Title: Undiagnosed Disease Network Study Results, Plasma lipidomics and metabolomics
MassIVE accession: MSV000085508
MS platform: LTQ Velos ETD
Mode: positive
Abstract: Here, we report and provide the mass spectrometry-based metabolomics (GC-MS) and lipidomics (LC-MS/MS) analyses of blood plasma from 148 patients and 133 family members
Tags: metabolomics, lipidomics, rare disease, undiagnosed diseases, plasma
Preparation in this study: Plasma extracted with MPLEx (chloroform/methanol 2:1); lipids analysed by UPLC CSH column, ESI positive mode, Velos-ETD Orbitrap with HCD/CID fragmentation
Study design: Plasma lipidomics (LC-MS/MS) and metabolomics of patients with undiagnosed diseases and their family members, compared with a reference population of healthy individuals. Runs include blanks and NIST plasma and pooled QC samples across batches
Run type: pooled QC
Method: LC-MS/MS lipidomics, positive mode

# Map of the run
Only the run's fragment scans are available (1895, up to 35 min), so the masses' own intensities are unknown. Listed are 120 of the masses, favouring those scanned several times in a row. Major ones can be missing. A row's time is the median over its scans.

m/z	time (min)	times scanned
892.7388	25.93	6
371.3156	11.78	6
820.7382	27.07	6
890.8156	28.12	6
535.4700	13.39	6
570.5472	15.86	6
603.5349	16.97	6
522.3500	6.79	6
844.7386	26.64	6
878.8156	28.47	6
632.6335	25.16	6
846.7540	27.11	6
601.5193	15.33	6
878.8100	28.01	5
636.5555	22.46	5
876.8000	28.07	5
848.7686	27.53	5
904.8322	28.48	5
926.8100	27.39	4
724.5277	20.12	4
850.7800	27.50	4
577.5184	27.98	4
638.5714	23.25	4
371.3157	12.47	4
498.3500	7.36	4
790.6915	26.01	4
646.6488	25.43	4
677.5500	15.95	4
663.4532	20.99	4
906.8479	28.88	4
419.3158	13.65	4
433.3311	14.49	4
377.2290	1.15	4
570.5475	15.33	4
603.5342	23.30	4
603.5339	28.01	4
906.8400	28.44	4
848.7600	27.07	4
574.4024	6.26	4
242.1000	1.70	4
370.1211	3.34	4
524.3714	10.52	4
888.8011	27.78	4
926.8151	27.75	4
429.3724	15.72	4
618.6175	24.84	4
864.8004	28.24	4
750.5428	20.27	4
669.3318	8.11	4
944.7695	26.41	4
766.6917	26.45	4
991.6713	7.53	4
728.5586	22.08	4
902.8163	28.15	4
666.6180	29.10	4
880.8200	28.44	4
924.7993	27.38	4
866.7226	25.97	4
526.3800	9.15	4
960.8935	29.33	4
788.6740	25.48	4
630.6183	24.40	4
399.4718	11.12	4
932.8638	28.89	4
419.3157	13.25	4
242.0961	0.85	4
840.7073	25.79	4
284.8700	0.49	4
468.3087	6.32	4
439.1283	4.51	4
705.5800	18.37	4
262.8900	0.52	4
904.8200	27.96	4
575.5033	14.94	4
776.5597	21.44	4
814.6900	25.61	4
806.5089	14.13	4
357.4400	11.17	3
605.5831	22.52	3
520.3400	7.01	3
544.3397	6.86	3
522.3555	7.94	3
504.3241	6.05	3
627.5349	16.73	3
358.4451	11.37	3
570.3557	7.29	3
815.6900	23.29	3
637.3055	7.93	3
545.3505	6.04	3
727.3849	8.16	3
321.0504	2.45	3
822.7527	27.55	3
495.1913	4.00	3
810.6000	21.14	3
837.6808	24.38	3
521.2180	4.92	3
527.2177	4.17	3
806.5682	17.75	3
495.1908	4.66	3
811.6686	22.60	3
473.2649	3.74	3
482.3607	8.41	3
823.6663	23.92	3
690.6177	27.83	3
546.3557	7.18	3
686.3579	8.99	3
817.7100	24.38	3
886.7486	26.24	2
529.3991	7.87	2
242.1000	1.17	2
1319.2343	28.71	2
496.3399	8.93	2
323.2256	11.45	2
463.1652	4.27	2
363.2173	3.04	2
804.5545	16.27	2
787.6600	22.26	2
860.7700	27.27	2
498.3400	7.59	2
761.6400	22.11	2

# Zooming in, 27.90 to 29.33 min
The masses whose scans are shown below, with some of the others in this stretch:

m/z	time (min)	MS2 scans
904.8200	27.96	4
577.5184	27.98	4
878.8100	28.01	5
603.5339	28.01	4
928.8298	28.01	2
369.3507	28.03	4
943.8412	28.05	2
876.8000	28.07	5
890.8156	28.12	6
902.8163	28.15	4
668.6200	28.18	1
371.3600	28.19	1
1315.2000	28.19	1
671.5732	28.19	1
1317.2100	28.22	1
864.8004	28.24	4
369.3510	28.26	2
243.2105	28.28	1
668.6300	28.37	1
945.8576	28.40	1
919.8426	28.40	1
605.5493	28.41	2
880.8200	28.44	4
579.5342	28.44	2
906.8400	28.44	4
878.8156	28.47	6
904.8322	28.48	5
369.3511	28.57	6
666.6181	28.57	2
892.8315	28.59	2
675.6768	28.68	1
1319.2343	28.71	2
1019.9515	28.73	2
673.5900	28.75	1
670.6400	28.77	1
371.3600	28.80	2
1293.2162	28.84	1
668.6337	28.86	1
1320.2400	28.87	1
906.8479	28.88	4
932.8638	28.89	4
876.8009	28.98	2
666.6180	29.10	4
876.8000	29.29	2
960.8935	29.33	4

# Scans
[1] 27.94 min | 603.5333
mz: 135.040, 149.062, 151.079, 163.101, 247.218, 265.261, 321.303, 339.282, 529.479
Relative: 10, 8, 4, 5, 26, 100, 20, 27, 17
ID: Ion formula probably C39H71O4+. A better scan would help confirm this. Much of the strong signal is not assigned to this ion.

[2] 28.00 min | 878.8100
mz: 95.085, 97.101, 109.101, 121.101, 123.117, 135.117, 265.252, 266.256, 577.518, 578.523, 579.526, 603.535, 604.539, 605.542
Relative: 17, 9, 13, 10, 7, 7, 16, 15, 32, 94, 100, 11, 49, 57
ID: Ion formula probably C55H106NO6+. What was isolated is the M+2 isotope of that ion.

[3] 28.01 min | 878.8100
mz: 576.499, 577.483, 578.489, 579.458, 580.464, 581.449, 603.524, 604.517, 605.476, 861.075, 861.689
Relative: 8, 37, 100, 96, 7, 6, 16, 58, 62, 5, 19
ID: Ion formula probably C55H106NO6+. What was isolated is the M+2 isotope of that ion.

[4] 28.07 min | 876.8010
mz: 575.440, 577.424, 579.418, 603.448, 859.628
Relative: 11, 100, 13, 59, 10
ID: Ion formula probably C55H106NO6+. Much of the strong signal is not assigned to this ion.

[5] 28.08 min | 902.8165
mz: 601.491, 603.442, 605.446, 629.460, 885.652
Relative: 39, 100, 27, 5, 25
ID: Ion formula probably C57H108NO6+. A better scan would help confirm this. Much of the strong signal is not assigned to this ion.

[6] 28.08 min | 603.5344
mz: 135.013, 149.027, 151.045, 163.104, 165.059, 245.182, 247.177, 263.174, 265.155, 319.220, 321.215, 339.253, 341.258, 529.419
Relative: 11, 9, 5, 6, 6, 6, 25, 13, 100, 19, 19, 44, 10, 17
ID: Composition C39H71O4+; not identified further. A better scan would help confirm this. Much of the strong signal is not assigned to this ion.

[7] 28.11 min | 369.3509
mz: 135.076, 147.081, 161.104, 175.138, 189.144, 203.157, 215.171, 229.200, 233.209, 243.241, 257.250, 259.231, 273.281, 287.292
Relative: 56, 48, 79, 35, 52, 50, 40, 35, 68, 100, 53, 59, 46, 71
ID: Ion formula probably C27H45+. A better scan would help confirm this. Much of the strong signal is not assigned to this ion.

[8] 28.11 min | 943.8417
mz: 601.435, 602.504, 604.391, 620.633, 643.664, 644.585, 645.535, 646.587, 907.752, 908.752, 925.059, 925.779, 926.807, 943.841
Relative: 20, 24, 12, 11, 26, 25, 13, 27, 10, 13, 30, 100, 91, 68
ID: Ion formula probably C59H111N2O6+. Another ion of the same compound would help confirm this.

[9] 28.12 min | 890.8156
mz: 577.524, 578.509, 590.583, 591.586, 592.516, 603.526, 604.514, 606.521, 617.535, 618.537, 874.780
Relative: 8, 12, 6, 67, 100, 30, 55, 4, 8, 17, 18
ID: Composition C56H108NO6+; not identified further. Much of the strong signal is not assigned to this ion.

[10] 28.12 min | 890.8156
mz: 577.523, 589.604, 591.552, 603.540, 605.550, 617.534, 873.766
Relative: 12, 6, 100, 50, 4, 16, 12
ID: Composition C56H108NO6+; not identified further.

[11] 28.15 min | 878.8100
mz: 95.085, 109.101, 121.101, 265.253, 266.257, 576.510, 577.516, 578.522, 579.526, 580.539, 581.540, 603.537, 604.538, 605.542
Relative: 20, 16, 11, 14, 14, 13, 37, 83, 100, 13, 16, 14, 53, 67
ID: Ion formula probably C55H106NO6+. What was isolated is the M+2 isotope of that ion.

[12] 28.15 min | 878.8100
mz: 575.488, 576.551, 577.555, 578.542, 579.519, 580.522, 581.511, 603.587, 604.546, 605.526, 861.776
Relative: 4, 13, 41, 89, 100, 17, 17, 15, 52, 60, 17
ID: Composition C55H106NO6+; not identified further. What was isolated is the M+2 isotope of that ion.

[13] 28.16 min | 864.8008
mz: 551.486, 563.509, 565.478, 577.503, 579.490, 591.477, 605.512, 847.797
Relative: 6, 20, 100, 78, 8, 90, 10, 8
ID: Ion formula probably C54H106NO6+.

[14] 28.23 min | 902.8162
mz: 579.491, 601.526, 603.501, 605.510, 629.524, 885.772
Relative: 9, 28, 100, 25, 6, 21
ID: Composition C57H108NO6+; not identified further. Confidence 0.98. Class: Glycerolipids. A better scan would help confirm this.
Fragment ions: 603.501 C38H67O5+

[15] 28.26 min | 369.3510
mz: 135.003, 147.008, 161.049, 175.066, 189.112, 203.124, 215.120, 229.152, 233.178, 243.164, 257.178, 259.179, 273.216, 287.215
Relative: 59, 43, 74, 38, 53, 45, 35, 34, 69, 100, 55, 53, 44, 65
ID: Composition C27H45+; not identified further. A better scan would help confirm this. Much of the strong signal is not assigned to this ion.

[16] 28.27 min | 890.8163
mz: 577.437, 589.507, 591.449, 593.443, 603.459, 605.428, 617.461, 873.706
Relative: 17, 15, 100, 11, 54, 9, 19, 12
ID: Composition C56H108NO6+; not identified further. A better scan would help confirm this. Much of the strong signal is not assigned to this ion.

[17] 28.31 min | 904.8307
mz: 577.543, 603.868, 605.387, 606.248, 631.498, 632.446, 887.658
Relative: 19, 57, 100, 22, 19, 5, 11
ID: Ion formula probably C57H110NO6+. A better scan would help confirm this. Much of the strong signal is not assigned to this ion.

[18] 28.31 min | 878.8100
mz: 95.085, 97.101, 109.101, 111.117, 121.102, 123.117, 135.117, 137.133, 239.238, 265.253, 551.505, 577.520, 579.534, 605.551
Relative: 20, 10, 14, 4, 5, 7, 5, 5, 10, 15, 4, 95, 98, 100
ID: Ion formula probably C55H106NO6+.

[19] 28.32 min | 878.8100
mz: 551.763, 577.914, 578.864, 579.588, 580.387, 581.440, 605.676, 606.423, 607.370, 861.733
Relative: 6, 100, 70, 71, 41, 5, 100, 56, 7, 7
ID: Ion formula probably C55H106NO6+. What was isolated is the M+2 isotope of that ion.

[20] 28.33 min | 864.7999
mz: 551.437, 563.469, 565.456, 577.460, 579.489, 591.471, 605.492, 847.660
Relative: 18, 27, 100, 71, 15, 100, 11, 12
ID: Composition C54H106NO6+; not identified further. A better scan would help confirm this. Much of the strong signal is not assigned to this ion.

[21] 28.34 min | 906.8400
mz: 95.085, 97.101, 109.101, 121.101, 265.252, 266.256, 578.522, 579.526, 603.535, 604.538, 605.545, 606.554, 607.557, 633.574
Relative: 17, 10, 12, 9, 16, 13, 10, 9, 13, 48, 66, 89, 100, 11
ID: Ion formula probably C57H110NO6+. What was isolated is the M+2 isotope of that ion.

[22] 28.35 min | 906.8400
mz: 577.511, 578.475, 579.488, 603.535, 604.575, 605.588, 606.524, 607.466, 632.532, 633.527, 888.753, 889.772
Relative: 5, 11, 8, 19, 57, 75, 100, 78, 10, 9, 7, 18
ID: Ion formula probably C57H110NO6+.

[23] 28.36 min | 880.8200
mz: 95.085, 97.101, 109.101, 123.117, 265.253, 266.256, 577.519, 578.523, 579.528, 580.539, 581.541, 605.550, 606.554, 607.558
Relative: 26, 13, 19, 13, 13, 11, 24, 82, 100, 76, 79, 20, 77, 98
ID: Ion formula probably C55H108NO6+. What was isolated is the M+2 isotope of that ion.

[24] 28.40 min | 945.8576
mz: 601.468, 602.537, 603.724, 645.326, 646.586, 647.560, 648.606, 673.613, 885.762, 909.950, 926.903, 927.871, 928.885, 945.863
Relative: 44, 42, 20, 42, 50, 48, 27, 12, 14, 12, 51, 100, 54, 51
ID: Ion formula probably C59H113N2O6+. Another ion of the same compound would help confirm this.

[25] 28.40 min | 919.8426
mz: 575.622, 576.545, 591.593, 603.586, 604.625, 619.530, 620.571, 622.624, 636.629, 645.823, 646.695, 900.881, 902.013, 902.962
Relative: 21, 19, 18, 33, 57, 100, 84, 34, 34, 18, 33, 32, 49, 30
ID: Ion formula probably C57H111N2O6+. Another ion of the same compound would help confirm this. Confidence 0.80.
Fragment ions: 575.622 C39H79N2+; 619.530 C39H71O5+; 636.629 C41H82NO3+

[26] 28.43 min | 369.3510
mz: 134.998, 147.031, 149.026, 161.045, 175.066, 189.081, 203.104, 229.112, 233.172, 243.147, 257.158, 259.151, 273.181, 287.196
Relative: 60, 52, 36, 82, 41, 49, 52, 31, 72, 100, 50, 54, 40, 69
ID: Composition C27H45+; not identified further. A better scan would help confirm this. Much of the strong signal is not assigned to this ion.

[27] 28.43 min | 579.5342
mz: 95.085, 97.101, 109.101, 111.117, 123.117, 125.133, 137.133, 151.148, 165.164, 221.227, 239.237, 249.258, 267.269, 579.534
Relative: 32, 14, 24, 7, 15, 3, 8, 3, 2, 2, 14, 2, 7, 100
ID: Ion formula probably C37H71O4+.
Fragment ions: 95.085 C7H11+; 97.101 C7H13+; 109.101 C8H13+; 111.117 C8H15+; 123.117 C9H15+; 125.133 C9H17+; 137.133 C10H17+; 151.148 C11H19+; 165.164 C12H21+; 221.227 C16H29+; 239.237 C16H31O+; 249.258 C18H33+; 267.269 C18H35O+; 579.534 C37H71O4+ (precursor)

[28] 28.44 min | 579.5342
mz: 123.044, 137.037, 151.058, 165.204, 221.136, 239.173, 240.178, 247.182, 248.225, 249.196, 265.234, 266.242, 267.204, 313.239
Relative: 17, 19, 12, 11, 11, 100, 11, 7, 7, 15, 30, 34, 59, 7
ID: Composition C37H71O4+; not identified further. A better scan would help confirm this.

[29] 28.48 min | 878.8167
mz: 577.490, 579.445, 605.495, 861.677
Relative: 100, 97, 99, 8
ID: Ion formula probably C55H108NO6+. Much of the strong signal is not assigned to this ion.

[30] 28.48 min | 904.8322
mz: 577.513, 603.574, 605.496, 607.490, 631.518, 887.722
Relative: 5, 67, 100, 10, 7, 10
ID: Ion formula probably C57H110NO6+. A better scan would help confirm this.

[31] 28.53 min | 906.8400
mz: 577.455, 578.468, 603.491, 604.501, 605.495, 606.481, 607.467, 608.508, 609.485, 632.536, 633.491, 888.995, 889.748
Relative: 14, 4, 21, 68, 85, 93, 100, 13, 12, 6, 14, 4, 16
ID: Composition C57H110NO6+; not identified further. What was isolated is the M+2 isotope of that ion.

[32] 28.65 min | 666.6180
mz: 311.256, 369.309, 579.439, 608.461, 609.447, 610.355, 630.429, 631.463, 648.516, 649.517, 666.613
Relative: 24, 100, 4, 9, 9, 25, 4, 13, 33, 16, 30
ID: Composition C45H80NO2+; not identified further. A better scan would help confirm this. Much of the strong signal is not assigned to this ion.

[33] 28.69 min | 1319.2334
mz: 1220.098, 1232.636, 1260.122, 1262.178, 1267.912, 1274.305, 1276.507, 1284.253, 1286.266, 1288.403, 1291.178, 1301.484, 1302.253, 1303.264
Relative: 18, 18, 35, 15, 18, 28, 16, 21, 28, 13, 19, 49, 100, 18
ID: Ion formula probably C90H160NO4+. Another ion of the same compound would help confirm this.

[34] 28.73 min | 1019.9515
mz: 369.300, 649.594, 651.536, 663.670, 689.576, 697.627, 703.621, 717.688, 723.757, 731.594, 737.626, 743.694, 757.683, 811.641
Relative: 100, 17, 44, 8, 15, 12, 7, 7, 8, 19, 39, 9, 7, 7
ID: Ion formula probably C72H123O2+. A better scan would help confirm this. Much of the strong signal is not assigned to this ion.

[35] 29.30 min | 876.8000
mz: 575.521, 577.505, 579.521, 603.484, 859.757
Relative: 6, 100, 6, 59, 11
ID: Composition C55H106NO6+; not identified further. Confidence 0.92.
Fragment ions: 577.505 C36H67NO4+•

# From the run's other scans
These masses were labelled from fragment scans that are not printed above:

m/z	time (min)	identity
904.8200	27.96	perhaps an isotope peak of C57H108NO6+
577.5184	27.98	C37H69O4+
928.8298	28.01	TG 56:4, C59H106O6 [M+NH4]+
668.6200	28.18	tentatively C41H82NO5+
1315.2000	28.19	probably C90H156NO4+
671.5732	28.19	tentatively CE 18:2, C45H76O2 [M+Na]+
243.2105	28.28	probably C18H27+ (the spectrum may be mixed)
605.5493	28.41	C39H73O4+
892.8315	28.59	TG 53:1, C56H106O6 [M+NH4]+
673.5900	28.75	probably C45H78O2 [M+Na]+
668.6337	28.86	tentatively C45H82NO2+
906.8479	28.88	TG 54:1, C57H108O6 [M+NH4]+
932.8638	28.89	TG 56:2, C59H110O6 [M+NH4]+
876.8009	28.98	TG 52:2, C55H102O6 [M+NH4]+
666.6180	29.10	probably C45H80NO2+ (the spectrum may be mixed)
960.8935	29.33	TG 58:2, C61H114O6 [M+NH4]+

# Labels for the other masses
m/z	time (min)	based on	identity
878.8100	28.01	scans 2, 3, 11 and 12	perhaps an isotope peak of C55H106NO6+
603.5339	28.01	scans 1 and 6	tentatively C39H71O4+ (the spectrum may be mixed)
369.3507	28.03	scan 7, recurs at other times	tentatively C27H45+ (the spectrum may be mixed) (perhaps background, or a peak's tail)
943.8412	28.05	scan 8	tentatively C59H111N2O6+
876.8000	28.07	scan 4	tentatively C55H106NO6+ (the spectrum may be mixed)
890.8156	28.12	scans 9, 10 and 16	probably C56H108NO6+ (the spectrum may be mixed)
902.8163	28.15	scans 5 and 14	tentatively C57H108NO6+ (the spectrum may be mixed)
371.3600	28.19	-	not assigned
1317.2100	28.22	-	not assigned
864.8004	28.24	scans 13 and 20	tentatively C54H106NO6+
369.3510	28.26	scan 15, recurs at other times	probably C27H45+ (the spectrum may be mixed) (perhaps background, or a peak's tail)
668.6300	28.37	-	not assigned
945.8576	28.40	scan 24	tentatively C59H113N2O6+
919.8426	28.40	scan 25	tentatively C57H111N2O6+
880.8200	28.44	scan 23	perhaps an isotope peak of C55H108NO6+
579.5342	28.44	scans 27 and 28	tentatively C37H71O4+
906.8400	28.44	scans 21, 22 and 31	perhaps an isotope peak of C57H110NO6+
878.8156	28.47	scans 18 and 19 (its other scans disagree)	perhaps an isotope peak of C55H106NO6+
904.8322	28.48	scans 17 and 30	tentatively C57H110NO6+ (the spectrum may be mixed)
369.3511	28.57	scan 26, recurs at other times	probably C27H45+ (the spectrum may be mixed) (perhaps background, or a peak's tail)
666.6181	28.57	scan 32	probably C45H80NO2+ (the spectrum may be mixed)
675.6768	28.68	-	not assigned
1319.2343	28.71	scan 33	tentatively C90H160NO4+
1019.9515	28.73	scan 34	tentatively C72H123O2+ (the spectrum may be mixed)
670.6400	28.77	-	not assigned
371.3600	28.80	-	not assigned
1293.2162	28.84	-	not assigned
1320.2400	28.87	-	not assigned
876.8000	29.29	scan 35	C55H106NO6+